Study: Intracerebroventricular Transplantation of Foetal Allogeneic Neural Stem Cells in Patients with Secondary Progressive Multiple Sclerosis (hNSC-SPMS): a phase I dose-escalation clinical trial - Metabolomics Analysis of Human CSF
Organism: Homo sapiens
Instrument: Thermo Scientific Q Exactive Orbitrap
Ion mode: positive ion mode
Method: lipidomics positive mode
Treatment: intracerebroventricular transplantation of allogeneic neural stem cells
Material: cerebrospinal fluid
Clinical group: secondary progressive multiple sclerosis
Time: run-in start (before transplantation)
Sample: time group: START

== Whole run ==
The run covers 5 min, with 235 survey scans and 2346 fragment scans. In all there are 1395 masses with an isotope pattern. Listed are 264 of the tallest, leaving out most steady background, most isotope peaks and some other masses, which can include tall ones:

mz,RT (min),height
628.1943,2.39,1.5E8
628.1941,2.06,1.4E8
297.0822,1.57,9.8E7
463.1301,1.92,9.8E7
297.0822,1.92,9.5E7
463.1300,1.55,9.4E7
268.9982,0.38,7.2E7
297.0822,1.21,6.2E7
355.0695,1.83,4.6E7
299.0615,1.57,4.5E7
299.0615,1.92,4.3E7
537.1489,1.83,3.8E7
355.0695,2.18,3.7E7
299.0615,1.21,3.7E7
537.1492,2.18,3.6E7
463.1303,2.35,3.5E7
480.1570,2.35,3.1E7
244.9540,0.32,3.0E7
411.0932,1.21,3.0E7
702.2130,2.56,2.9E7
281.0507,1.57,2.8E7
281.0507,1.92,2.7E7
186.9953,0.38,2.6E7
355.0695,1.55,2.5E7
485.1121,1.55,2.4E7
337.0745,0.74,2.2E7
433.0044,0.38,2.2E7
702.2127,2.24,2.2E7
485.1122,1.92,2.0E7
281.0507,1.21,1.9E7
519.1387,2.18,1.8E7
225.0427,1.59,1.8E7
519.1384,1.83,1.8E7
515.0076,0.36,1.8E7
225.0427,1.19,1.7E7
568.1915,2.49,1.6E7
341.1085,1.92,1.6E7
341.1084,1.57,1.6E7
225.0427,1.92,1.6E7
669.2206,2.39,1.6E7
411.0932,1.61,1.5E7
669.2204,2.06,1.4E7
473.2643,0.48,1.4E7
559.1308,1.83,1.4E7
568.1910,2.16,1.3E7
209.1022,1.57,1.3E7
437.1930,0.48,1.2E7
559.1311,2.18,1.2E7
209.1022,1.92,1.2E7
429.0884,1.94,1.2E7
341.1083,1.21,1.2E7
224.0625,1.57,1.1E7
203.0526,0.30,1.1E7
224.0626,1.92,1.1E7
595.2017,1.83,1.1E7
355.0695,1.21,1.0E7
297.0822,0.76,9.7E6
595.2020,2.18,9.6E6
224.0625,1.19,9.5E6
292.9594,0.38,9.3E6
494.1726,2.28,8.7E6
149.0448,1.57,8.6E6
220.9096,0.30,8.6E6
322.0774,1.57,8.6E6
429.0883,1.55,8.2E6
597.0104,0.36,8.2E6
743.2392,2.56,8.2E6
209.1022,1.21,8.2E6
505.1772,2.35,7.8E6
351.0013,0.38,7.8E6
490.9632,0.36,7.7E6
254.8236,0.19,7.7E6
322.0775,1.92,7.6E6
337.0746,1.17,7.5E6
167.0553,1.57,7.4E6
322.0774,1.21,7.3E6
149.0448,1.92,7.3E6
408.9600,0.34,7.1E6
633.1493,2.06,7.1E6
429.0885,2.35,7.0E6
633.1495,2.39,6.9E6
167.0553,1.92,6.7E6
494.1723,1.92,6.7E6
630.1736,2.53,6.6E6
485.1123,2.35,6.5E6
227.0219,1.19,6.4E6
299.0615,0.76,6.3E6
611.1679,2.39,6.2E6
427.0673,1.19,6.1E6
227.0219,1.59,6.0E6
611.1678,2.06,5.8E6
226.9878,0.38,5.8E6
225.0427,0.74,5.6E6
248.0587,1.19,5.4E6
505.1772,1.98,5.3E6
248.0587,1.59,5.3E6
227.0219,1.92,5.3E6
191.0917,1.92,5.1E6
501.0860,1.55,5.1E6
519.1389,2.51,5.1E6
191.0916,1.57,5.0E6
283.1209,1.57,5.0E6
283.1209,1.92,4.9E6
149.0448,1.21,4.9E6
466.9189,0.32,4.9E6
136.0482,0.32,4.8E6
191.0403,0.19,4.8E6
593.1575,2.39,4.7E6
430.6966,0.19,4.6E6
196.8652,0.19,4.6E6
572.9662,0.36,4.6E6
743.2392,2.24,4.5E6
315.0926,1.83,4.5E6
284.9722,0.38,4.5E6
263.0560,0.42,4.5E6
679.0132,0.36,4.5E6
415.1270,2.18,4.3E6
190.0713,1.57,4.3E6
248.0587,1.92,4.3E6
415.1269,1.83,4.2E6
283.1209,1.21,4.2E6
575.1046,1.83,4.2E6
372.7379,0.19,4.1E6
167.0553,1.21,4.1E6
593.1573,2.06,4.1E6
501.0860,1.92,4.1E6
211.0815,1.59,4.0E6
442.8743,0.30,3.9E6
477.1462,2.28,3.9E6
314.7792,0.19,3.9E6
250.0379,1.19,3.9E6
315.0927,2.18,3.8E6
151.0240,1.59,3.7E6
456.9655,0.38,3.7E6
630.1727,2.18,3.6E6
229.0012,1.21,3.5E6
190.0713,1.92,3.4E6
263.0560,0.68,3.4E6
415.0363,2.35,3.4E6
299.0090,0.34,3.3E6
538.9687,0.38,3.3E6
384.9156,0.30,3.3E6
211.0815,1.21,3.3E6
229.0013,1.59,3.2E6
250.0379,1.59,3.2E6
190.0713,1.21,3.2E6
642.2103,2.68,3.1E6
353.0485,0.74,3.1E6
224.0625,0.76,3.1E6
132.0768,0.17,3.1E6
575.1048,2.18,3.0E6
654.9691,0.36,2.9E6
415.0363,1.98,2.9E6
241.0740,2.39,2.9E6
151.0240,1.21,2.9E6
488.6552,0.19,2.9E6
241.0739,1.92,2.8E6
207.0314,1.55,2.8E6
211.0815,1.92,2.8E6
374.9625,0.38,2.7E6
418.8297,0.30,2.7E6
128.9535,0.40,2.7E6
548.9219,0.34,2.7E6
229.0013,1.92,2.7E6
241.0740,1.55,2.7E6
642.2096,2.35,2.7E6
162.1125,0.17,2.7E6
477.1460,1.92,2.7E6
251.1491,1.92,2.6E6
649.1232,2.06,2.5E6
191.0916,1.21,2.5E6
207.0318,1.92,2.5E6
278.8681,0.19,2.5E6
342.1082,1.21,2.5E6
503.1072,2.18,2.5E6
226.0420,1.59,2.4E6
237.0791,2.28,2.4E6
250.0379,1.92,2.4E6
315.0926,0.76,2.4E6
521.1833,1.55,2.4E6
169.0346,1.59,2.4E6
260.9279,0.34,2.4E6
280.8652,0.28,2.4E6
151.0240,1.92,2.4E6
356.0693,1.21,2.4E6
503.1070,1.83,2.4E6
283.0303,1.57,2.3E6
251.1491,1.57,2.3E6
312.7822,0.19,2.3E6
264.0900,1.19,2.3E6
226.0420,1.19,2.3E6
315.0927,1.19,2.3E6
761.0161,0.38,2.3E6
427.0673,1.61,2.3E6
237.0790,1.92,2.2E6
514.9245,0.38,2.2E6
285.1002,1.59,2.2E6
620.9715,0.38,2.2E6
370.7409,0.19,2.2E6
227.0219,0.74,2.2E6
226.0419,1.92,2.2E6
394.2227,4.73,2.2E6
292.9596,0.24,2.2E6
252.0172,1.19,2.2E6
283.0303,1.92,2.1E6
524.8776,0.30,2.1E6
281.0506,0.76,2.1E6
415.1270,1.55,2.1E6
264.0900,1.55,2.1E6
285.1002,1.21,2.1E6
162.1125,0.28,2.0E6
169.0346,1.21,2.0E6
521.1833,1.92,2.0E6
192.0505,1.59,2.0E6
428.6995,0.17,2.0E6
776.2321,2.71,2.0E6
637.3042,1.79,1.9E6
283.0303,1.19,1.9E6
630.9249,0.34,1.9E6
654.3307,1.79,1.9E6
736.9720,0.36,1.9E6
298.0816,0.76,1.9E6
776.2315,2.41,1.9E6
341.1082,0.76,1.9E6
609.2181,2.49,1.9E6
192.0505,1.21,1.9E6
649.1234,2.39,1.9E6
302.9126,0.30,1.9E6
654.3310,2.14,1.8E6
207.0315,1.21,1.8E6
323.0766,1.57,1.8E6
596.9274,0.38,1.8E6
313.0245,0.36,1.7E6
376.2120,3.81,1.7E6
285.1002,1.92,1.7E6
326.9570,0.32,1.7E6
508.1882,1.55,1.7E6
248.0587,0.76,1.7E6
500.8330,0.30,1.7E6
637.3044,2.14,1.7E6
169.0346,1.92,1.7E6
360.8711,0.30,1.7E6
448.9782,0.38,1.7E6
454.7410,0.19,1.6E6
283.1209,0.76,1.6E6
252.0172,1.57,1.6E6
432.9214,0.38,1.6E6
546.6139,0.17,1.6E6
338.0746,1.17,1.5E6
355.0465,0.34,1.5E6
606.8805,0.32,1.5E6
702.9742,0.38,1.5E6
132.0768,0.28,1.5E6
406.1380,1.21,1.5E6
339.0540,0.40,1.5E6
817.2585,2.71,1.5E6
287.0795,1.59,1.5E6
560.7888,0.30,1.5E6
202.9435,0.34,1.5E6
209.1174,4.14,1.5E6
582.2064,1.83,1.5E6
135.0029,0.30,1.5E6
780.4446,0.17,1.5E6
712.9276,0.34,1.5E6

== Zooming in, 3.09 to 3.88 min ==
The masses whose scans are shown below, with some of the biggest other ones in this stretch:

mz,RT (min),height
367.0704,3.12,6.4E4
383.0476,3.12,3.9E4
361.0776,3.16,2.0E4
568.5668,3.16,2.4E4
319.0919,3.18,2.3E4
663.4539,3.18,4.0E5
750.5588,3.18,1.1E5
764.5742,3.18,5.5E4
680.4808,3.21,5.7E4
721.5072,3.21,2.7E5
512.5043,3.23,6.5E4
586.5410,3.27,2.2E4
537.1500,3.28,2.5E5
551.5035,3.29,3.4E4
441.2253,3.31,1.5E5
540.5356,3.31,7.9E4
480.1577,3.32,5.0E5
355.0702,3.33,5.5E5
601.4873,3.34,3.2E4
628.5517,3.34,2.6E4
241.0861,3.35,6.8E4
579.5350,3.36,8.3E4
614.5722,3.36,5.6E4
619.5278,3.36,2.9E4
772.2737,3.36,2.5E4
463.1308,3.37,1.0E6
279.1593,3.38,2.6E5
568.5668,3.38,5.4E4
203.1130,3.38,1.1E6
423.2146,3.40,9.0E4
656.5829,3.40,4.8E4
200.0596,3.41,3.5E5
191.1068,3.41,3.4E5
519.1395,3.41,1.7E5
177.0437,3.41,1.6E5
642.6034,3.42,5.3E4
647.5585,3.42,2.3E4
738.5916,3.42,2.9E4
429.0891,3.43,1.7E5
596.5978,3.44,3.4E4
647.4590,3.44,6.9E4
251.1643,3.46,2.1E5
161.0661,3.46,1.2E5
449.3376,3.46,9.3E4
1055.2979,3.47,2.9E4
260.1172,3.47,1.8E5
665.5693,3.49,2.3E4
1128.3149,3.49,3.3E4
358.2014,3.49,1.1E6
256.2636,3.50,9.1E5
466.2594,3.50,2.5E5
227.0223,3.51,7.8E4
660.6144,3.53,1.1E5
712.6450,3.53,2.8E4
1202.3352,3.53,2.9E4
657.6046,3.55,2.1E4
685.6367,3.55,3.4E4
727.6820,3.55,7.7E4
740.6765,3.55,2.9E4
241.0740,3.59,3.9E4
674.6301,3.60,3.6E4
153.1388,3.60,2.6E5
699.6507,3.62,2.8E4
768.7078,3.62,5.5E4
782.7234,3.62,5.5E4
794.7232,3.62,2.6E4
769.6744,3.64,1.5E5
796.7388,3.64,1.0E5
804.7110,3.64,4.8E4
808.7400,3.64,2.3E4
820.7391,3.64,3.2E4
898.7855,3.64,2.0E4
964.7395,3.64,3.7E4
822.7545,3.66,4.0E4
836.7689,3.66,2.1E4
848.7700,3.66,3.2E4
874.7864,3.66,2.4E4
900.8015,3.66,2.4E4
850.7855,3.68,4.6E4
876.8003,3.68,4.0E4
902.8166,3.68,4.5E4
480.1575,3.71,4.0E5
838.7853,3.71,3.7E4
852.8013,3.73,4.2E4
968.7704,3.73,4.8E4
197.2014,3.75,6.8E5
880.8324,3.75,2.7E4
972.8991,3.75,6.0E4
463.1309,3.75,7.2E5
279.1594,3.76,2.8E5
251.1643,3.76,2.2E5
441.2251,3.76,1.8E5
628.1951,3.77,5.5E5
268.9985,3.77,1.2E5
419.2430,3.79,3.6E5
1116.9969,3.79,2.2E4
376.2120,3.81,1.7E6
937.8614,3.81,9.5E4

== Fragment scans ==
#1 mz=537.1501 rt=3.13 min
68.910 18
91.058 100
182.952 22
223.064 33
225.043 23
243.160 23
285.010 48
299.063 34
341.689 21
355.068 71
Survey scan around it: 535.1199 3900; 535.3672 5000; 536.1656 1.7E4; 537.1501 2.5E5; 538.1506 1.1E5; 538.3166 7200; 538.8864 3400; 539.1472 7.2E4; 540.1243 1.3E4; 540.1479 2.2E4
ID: Reads as siloxane background ion. (p = 0.95)

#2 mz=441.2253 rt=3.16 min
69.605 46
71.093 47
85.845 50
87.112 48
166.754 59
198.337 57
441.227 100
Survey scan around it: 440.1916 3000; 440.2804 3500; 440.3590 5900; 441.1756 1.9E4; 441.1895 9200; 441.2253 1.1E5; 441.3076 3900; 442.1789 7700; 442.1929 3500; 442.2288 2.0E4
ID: Best ion formula, uncertain: C24H34NaO6+. A better scan would help confirm this. Much of the strong signal is not assigned to this ion.

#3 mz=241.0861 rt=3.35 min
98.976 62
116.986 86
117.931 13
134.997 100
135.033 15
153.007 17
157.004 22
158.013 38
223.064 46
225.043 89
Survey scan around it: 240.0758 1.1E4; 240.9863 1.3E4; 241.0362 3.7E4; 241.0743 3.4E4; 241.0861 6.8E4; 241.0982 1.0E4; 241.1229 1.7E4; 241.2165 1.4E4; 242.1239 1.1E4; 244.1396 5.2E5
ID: Reads as calcium adduct ion (CaC9H17N2O3+). (p = 0.73) The spectrum may be mixed.

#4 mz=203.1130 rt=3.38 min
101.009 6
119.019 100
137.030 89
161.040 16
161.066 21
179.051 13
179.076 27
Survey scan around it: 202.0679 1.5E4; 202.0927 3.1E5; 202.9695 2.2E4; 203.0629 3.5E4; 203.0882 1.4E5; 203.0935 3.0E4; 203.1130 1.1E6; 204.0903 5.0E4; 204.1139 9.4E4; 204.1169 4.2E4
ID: Reads as magnesium adduct ion (MgC8H19O4+). (p = 0.80)

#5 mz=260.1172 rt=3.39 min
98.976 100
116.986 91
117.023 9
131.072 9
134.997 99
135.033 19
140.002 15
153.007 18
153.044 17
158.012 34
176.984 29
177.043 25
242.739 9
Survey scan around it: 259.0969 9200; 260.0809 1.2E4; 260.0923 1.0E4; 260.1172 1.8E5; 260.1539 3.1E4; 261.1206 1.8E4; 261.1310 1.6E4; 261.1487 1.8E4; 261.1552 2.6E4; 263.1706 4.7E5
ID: Reads as calcium adduct ion (CaC10H22NO4+). (p = 0.93)

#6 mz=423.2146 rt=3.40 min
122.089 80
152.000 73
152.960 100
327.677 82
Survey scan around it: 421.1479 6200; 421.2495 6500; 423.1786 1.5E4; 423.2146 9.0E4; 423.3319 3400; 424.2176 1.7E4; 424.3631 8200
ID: Ion formula C24H32NaO5+; adduct and structure open. This ion alone may not settle the call. Much of the strong signal is not assigned to this ion.

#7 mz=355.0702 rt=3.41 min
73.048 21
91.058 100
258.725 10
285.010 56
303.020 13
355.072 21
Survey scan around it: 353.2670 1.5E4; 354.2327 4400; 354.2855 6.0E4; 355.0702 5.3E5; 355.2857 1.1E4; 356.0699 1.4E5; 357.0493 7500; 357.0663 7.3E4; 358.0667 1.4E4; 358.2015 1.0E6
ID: Reads as siloxane background ion. (p = 0.95)

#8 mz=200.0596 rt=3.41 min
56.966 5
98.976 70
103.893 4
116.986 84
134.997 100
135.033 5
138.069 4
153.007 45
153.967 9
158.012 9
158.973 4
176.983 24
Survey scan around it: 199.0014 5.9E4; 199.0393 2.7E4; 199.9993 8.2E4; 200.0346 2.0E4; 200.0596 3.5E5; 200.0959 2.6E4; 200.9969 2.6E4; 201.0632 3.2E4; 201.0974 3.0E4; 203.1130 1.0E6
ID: Reads as calcium adduct ion (CaC8H13N2Na+). (p = 0.68)

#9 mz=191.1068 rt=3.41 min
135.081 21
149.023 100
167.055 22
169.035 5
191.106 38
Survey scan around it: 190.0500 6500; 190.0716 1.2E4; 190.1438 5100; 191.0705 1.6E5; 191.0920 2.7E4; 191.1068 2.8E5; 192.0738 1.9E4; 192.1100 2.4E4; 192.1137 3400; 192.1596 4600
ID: Ion formula C12H15O2+; adduct and structure open. This ion alone may not settle the call. Much of the strong signal is not assigned to this ion.

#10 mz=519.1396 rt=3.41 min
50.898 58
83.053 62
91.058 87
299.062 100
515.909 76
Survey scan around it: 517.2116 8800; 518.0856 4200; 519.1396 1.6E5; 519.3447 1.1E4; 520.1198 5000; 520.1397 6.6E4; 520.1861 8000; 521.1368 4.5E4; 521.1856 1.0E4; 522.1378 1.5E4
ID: Reads as siloxane background ion. A better scan would help confirm this. (p = 0.93)

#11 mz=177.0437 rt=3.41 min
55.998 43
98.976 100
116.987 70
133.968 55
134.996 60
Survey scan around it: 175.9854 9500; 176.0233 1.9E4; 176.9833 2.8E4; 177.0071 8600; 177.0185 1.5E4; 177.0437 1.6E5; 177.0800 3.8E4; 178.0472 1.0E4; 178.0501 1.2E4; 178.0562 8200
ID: Reads as calcium adduct ion (CaC5H13O4+). A better scan would help confirm this. (p = 0.94)

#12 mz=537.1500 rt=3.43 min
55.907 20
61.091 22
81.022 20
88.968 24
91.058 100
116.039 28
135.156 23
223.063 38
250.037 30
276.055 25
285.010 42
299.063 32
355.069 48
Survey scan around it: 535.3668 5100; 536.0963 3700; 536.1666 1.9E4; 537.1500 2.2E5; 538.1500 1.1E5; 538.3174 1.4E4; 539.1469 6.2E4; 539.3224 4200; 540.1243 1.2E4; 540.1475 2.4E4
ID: Reads as siloxane background ion. A better scan would help confirm this. (p = 0.93)

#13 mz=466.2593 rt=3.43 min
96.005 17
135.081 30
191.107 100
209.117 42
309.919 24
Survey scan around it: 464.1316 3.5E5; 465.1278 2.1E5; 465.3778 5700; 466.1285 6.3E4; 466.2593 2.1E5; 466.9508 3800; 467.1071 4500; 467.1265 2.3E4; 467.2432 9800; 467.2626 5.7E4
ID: Best ion formula, uncertain: C28H36NO5+. (p = 0.70).
Peaks:
- 135.081 C9H11O+
- 191.107 C12H15O2+

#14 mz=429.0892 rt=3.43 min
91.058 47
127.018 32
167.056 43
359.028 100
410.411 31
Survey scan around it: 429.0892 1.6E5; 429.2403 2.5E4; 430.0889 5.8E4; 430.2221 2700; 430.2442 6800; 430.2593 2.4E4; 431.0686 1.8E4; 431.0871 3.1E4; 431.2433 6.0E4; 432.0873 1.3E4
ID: Reads as siloxane background ion. A better scan would help confirm this. (p = 0.93)

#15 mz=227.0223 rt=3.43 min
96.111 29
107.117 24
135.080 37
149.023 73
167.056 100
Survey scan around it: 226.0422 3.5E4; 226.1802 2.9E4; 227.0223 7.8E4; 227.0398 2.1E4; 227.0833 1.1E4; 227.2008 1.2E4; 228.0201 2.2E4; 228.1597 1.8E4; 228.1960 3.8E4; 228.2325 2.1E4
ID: Reads as siloxane background ion. A better scan would help confirm this. (p = 0.93) The spectrum may be mixed.

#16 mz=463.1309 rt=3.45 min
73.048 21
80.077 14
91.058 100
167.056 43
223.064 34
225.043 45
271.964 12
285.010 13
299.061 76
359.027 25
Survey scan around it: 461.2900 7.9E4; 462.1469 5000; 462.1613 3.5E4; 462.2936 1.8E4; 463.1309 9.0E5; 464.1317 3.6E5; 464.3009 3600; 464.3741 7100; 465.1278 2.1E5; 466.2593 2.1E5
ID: Reads as siloxane background ion. (p = 0.90)

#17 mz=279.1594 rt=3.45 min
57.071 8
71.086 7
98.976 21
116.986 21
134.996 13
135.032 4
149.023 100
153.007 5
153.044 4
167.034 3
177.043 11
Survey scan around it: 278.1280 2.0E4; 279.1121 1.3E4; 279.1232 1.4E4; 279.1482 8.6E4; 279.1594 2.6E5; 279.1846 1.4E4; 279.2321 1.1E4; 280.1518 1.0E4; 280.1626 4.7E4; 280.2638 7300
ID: Tentatively MEHP, CCCCC(CC)COC(=O)c1ccccc1C(=O)O (C16H22O4, [M+H]+). (p = 0.55).
Chance of each structure for C16H22O4 [M+H]+:
- MEHP, CCCCC(CC)COC(=O)c1ccccc1C(=O)O, p=0.55
- Dibutyl phthalate, CCCCOC(=O)c1ccccc1C(=O)OCCCC, p=0.08
- Octyl hydrogen phthalate, CCCCCCCCOC(=O)c1ccccc1C(=O)O, p=0.06
- Diisobutyl phthalate, CC(C)COC(=O)c1ccccc1C(=O)OCC(C)C, p=0.04
- something else, p=0.27
Peaks:
- 57.071 C4H9+
- 71.086 C5H11+
- 149.023 C8H5O3+

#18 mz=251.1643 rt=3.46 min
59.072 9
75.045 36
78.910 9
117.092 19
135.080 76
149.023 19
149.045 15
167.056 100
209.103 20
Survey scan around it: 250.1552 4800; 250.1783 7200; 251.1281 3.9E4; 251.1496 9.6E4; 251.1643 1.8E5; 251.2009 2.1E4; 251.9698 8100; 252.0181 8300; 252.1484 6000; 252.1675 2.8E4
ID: Best ion formula, uncertain: C15H23O3+. Much of the strong signal is not assigned to this ion.

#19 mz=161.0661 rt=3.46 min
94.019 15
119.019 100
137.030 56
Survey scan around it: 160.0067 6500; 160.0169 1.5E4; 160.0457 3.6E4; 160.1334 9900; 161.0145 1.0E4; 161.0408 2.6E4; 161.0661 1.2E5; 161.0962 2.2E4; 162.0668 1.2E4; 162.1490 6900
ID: Reads as magnesium adduct ion (MgC5H13O4+). A better scan would help confirm this. (p = 0.79)

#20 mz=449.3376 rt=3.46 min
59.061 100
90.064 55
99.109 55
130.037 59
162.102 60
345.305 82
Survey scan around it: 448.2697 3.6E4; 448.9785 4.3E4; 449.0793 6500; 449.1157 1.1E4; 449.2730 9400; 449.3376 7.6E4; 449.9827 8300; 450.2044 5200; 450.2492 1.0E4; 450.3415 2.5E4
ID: Best ion formula, uncertain: C26H45N2O4+. A better scan would help confirm this. The spectrum may be mixed.

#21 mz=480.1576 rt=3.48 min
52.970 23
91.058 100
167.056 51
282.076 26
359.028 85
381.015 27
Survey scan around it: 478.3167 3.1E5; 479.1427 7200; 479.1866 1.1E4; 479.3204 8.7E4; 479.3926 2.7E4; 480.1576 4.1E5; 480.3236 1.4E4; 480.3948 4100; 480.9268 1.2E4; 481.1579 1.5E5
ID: Reads as siloxane background ion. (p = 0.95)

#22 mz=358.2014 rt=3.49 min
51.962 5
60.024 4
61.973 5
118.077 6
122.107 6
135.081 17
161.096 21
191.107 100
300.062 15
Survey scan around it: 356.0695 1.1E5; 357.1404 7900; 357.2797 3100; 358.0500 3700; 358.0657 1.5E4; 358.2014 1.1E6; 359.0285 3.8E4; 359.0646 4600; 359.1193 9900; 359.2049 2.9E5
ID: [M+NH4]+ of C21H24O4, probably Bisphenol A diglycidyl ether, CC(C)(c1ccc(OCC2CO2)cc1)c1ccc(OCC2CO2)cc1. (p = 0.87).
Chance of each structure for C21H24O4 [M+NH4]+:
- Bisphenol A diglycidyl ether, CC(C)(c1ccc(OCC2CO2)cc1)c1ccc(OCC2CO2)cc1, p=0.87
- something else, p=0.13
Peaks:
- 135.081 C9H11O+
- 161.096 C11H13O+
- 191.107 C12H15O2+ (*C(C)(C)c1ccc(OCC2CO2)cc1)

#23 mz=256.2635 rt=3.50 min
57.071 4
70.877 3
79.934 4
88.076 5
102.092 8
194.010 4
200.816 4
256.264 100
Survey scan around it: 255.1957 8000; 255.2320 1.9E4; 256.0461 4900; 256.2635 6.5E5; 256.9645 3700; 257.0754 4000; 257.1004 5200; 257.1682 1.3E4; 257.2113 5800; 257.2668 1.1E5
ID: Likely formula C16H33NO ([M+H]+, ion C16H34NO+). (p = 0.74).
Chance of each structure for C16H33NO [M+H]+:
- Palmitamide, CCCCCCCCCCCCCCCC(N)=O, p=0.38
- N-(12-methyltridecyl)acetamide, CC(=O)NCCCCCCCCCCCC(C)C, p=0.06
- N-(9-methyldecyl)pentanamide, CCCCC(=O)NCCCCCCCCC(C)C, p=0.05
- something else, p=0.51
Peaks:
- 57.071 C4H9+
- 88.076 C4H10NO+
- 102.092 C5H12NO+
- 256.264 precursor

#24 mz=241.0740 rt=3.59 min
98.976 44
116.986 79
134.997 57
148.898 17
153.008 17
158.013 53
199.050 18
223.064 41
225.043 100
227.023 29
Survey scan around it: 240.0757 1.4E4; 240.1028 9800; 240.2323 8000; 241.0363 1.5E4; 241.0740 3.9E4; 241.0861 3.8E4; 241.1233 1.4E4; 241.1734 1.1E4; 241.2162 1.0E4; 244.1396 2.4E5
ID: Reads as siloxane background ion. (p = 0.95) The spectrum may be mixed.

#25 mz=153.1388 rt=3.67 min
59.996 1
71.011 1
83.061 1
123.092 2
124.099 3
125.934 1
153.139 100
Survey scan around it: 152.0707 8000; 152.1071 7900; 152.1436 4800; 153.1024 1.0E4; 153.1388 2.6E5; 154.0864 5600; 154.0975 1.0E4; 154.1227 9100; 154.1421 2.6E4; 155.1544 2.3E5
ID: Ion formula C9H17N2+; adduct and structure open. (p = 1.00).
Peaks:
- 83.061 C4H7N2+ loss of C5H10
- 123.092 C7H11N2+ loss of C2H6
- 153.139 precursor

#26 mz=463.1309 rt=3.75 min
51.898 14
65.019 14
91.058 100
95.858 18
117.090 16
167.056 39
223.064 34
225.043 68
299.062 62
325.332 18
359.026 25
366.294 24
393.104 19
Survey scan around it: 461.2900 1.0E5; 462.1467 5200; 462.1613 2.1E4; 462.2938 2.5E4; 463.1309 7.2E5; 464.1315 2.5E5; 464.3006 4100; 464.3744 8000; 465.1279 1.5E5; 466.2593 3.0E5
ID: Reads as siloxane background ion. (p = 0.90)

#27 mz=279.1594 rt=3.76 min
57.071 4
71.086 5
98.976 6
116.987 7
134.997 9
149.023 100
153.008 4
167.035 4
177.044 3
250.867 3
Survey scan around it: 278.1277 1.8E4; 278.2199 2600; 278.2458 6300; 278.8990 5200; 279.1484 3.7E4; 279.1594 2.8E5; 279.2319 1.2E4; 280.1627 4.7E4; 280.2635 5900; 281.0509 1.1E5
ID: Tentatively MEHP, CCCCC(CC)COC(=O)c1ccccc1C(=O)O (C16H22O4, [M+H]+). (p = 0.55).
Chance of each structure for C16H22O4 [M+H]+:
- MEHP, CCCCC(CC)COC(=O)c1ccccc1C(=O)O, p=0.55
- Dibutyl phthalate, CCCCOC(=O)c1ccccc1C(=O)OCCCC, p=0.08
- Octyl hydrogen phthalate, CCCCCCCCOC(=O)c1ccccc1C(=O)O, p=0.06
- Diisobutyl phthalate, CC(C)COC(=O)c1ccccc1C(=O)OCC(C)C, p=0.04
- something else, p=0.27
Peaks:
- 57.071 C4H9+
- 71.086 C5H11+
- 149.023 C8H5O3+
- 167.035 C8H7O4+

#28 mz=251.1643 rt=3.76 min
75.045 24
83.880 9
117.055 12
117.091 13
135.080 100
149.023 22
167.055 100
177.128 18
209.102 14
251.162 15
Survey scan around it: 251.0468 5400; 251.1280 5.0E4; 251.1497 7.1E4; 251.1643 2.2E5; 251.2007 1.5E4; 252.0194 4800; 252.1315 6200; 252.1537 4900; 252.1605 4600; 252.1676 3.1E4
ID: Best ion formula, uncertain: C15H23O3+. (p = 0.76).
Peaks:
- 75.045 C3H7O2+
- 117.055 C5H9O3+
- 117.091 C6H13O2+
- 135.080 C9H11O+
- 177.128 C12H17O+ loss of C3H6O2
- 251.162 precursor

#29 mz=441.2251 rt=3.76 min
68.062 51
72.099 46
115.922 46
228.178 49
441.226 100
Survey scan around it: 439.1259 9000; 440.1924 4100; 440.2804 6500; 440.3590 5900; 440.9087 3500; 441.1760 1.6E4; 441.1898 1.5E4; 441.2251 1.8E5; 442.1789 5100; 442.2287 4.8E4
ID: Ion formula C24H34NaO6+; adduct and structure open. This ion alone may not settle the call.

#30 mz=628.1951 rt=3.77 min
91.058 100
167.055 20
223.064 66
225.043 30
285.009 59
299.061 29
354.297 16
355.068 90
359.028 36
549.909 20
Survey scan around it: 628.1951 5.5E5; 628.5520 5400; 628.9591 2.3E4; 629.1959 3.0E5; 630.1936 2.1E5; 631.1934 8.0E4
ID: Reads as siloxane background ion. (p = 0.95)

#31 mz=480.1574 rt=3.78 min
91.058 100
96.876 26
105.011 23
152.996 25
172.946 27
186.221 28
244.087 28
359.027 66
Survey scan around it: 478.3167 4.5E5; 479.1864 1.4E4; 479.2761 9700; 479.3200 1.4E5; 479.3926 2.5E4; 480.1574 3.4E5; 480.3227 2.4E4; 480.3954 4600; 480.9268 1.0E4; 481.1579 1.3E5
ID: Reads as siloxane background ion. A better scan would help confirm this. (p = 0.93)

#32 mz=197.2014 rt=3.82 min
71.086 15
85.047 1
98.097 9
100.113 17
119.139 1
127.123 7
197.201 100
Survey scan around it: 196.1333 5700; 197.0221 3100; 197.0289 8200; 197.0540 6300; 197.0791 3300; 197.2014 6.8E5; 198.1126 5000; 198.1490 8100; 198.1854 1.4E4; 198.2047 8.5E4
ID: Ion formula C12H25N2+; adduct and structure open. (p = 0.99).
Peaks:
- 71.086 C5H11+
- 98.097 C6H12N+ loss of C6H13N
- 100.113 C6H14N+ loss of C6H11N
- 127.123 C7H15N2+ loss of C5H10
- 197.201 precursor

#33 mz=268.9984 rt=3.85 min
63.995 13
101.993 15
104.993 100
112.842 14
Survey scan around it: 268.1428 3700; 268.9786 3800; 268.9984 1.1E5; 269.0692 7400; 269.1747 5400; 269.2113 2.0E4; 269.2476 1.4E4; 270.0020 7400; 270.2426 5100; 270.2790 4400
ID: Reads as salt cluster ion (C6H9O6Na4+). A better scan would help confirm this. (p = 0.95)

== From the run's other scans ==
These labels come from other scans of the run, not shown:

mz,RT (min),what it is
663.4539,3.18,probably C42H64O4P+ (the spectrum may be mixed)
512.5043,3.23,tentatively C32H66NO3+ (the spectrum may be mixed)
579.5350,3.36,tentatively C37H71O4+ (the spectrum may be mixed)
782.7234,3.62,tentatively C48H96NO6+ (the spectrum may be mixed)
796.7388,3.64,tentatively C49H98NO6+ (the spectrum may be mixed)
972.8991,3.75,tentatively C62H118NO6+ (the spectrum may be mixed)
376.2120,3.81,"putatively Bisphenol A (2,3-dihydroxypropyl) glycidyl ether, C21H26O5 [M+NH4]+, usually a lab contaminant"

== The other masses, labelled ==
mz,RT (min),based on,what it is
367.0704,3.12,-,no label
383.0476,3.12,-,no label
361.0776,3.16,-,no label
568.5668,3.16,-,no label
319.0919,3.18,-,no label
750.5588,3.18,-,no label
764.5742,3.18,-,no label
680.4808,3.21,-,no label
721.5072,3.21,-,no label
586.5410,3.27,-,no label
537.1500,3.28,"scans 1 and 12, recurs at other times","probably a siloxane background ion (perhaps background, or a peak's tail)"
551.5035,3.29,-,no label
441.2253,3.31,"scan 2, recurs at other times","tentatively C24H34NaO6+ (the spectrum may be mixed) (perhaps background, or a peak's tail)"
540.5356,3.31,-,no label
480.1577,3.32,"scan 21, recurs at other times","probably a siloxane background ion (perhaps background, or a peak's tail)"
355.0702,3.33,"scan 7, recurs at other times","probably a siloxane background ion (perhaps background, or a peak's tail)"
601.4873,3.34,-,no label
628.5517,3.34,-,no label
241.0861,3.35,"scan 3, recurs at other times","probably a calcium adduct ion (perhaps background, or a peak's tail)"
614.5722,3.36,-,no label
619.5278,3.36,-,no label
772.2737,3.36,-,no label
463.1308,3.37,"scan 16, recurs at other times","probably a siloxane background ion (perhaps background, or a peak's tail)"
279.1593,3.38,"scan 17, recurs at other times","tentatively MEHP, C16H22O4 [M+H]+, usually a lab contaminant (perhaps background, or a peak's tail)"
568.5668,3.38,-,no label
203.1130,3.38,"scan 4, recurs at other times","probably a magnesium adduct ion (perhaps background, or a peak's tail)"
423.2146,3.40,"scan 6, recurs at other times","probably C24H32NaO5+ (the spectrum may be mixed) (perhaps background, or a peak's tail)"
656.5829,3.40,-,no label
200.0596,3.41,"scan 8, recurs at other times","probably a calcium adduct ion (perhaps background, or a peak's tail)"
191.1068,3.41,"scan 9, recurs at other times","probably C12H15O2+ (the spectrum may be mixed) (perhaps background, or a peak's tail)"
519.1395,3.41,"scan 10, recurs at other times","probably a siloxane background ion (perhaps background, or a peak's tail)"
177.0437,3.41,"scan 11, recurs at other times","probably a calcium adduct ion (perhaps background, or a peak's tail)"
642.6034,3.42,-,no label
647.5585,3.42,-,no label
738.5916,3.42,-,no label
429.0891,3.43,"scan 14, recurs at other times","probably a siloxane background ion (perhaps background, or a peak's tail)"
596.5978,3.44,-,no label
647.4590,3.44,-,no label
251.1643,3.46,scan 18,tentatively C15H23O3+ (the spectrum may be mixed)
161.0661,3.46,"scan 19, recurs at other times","probably a magnesium adduct ion (perhaps background, or a peak's tail)"
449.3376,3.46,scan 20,tentatively C26H45N2O4+ (the spectrum may be mixed)
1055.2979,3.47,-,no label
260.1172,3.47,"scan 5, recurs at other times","probably a calcium adduct ion (perhaps background, or a peak's tail)"
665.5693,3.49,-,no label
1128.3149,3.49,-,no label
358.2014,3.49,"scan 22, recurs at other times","likely Bisphenol A diglycidyl ether, C21H24O4 [M+NH4]+, usually a lab contaminant (perhaps background, or a peak's tail)"
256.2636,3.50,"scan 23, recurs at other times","probably C16H33NO [M+H]+ (perhaps background, or a peak's tail)"
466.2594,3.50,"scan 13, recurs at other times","tentatively C28H36NO5+ (perhaps background, or a peak's tail)"
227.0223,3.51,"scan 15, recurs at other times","probably a siloxane background ion (perhaps background, or a peak's tail)"
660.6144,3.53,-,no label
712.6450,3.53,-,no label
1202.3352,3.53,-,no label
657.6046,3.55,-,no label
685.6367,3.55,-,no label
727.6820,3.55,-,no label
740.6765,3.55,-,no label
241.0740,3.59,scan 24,probably a siloxane background ion
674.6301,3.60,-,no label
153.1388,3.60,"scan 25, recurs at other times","C9H17N2+ (perhaps background, or a peak's tail)"
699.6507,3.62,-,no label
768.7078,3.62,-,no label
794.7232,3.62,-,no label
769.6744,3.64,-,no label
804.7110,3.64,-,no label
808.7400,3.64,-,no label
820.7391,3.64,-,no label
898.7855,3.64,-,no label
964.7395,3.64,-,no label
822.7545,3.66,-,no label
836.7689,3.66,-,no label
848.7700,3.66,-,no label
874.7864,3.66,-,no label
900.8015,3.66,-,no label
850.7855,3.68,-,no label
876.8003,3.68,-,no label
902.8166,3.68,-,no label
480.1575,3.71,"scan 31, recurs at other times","probably a siloxane background ion (perhaps background, or a peak's tail)"
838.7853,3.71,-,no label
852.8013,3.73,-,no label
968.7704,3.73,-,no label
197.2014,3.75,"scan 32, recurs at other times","C12H25N2+ (perhaps background, or a peak's tail)"
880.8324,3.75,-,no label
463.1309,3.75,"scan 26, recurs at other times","probably a siloxane background ion (perhaps background, or a peak's tail)"
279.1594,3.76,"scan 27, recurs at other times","tentatively MEHP, C16H22O4 [M+H]+, usually a lab contaminant (perhaps background, or a peak's tail)"
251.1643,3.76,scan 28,tentatively C15H23O3+
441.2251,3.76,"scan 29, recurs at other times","probably C24H34NaO6+ (perhaps background, or a peak's tail)"
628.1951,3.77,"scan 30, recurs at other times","probably a siloxane background ion (perhaps background, or a peak's tail)"
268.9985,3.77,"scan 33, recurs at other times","probably a salt cluster ion (perhaps background, or a peak's tail)"
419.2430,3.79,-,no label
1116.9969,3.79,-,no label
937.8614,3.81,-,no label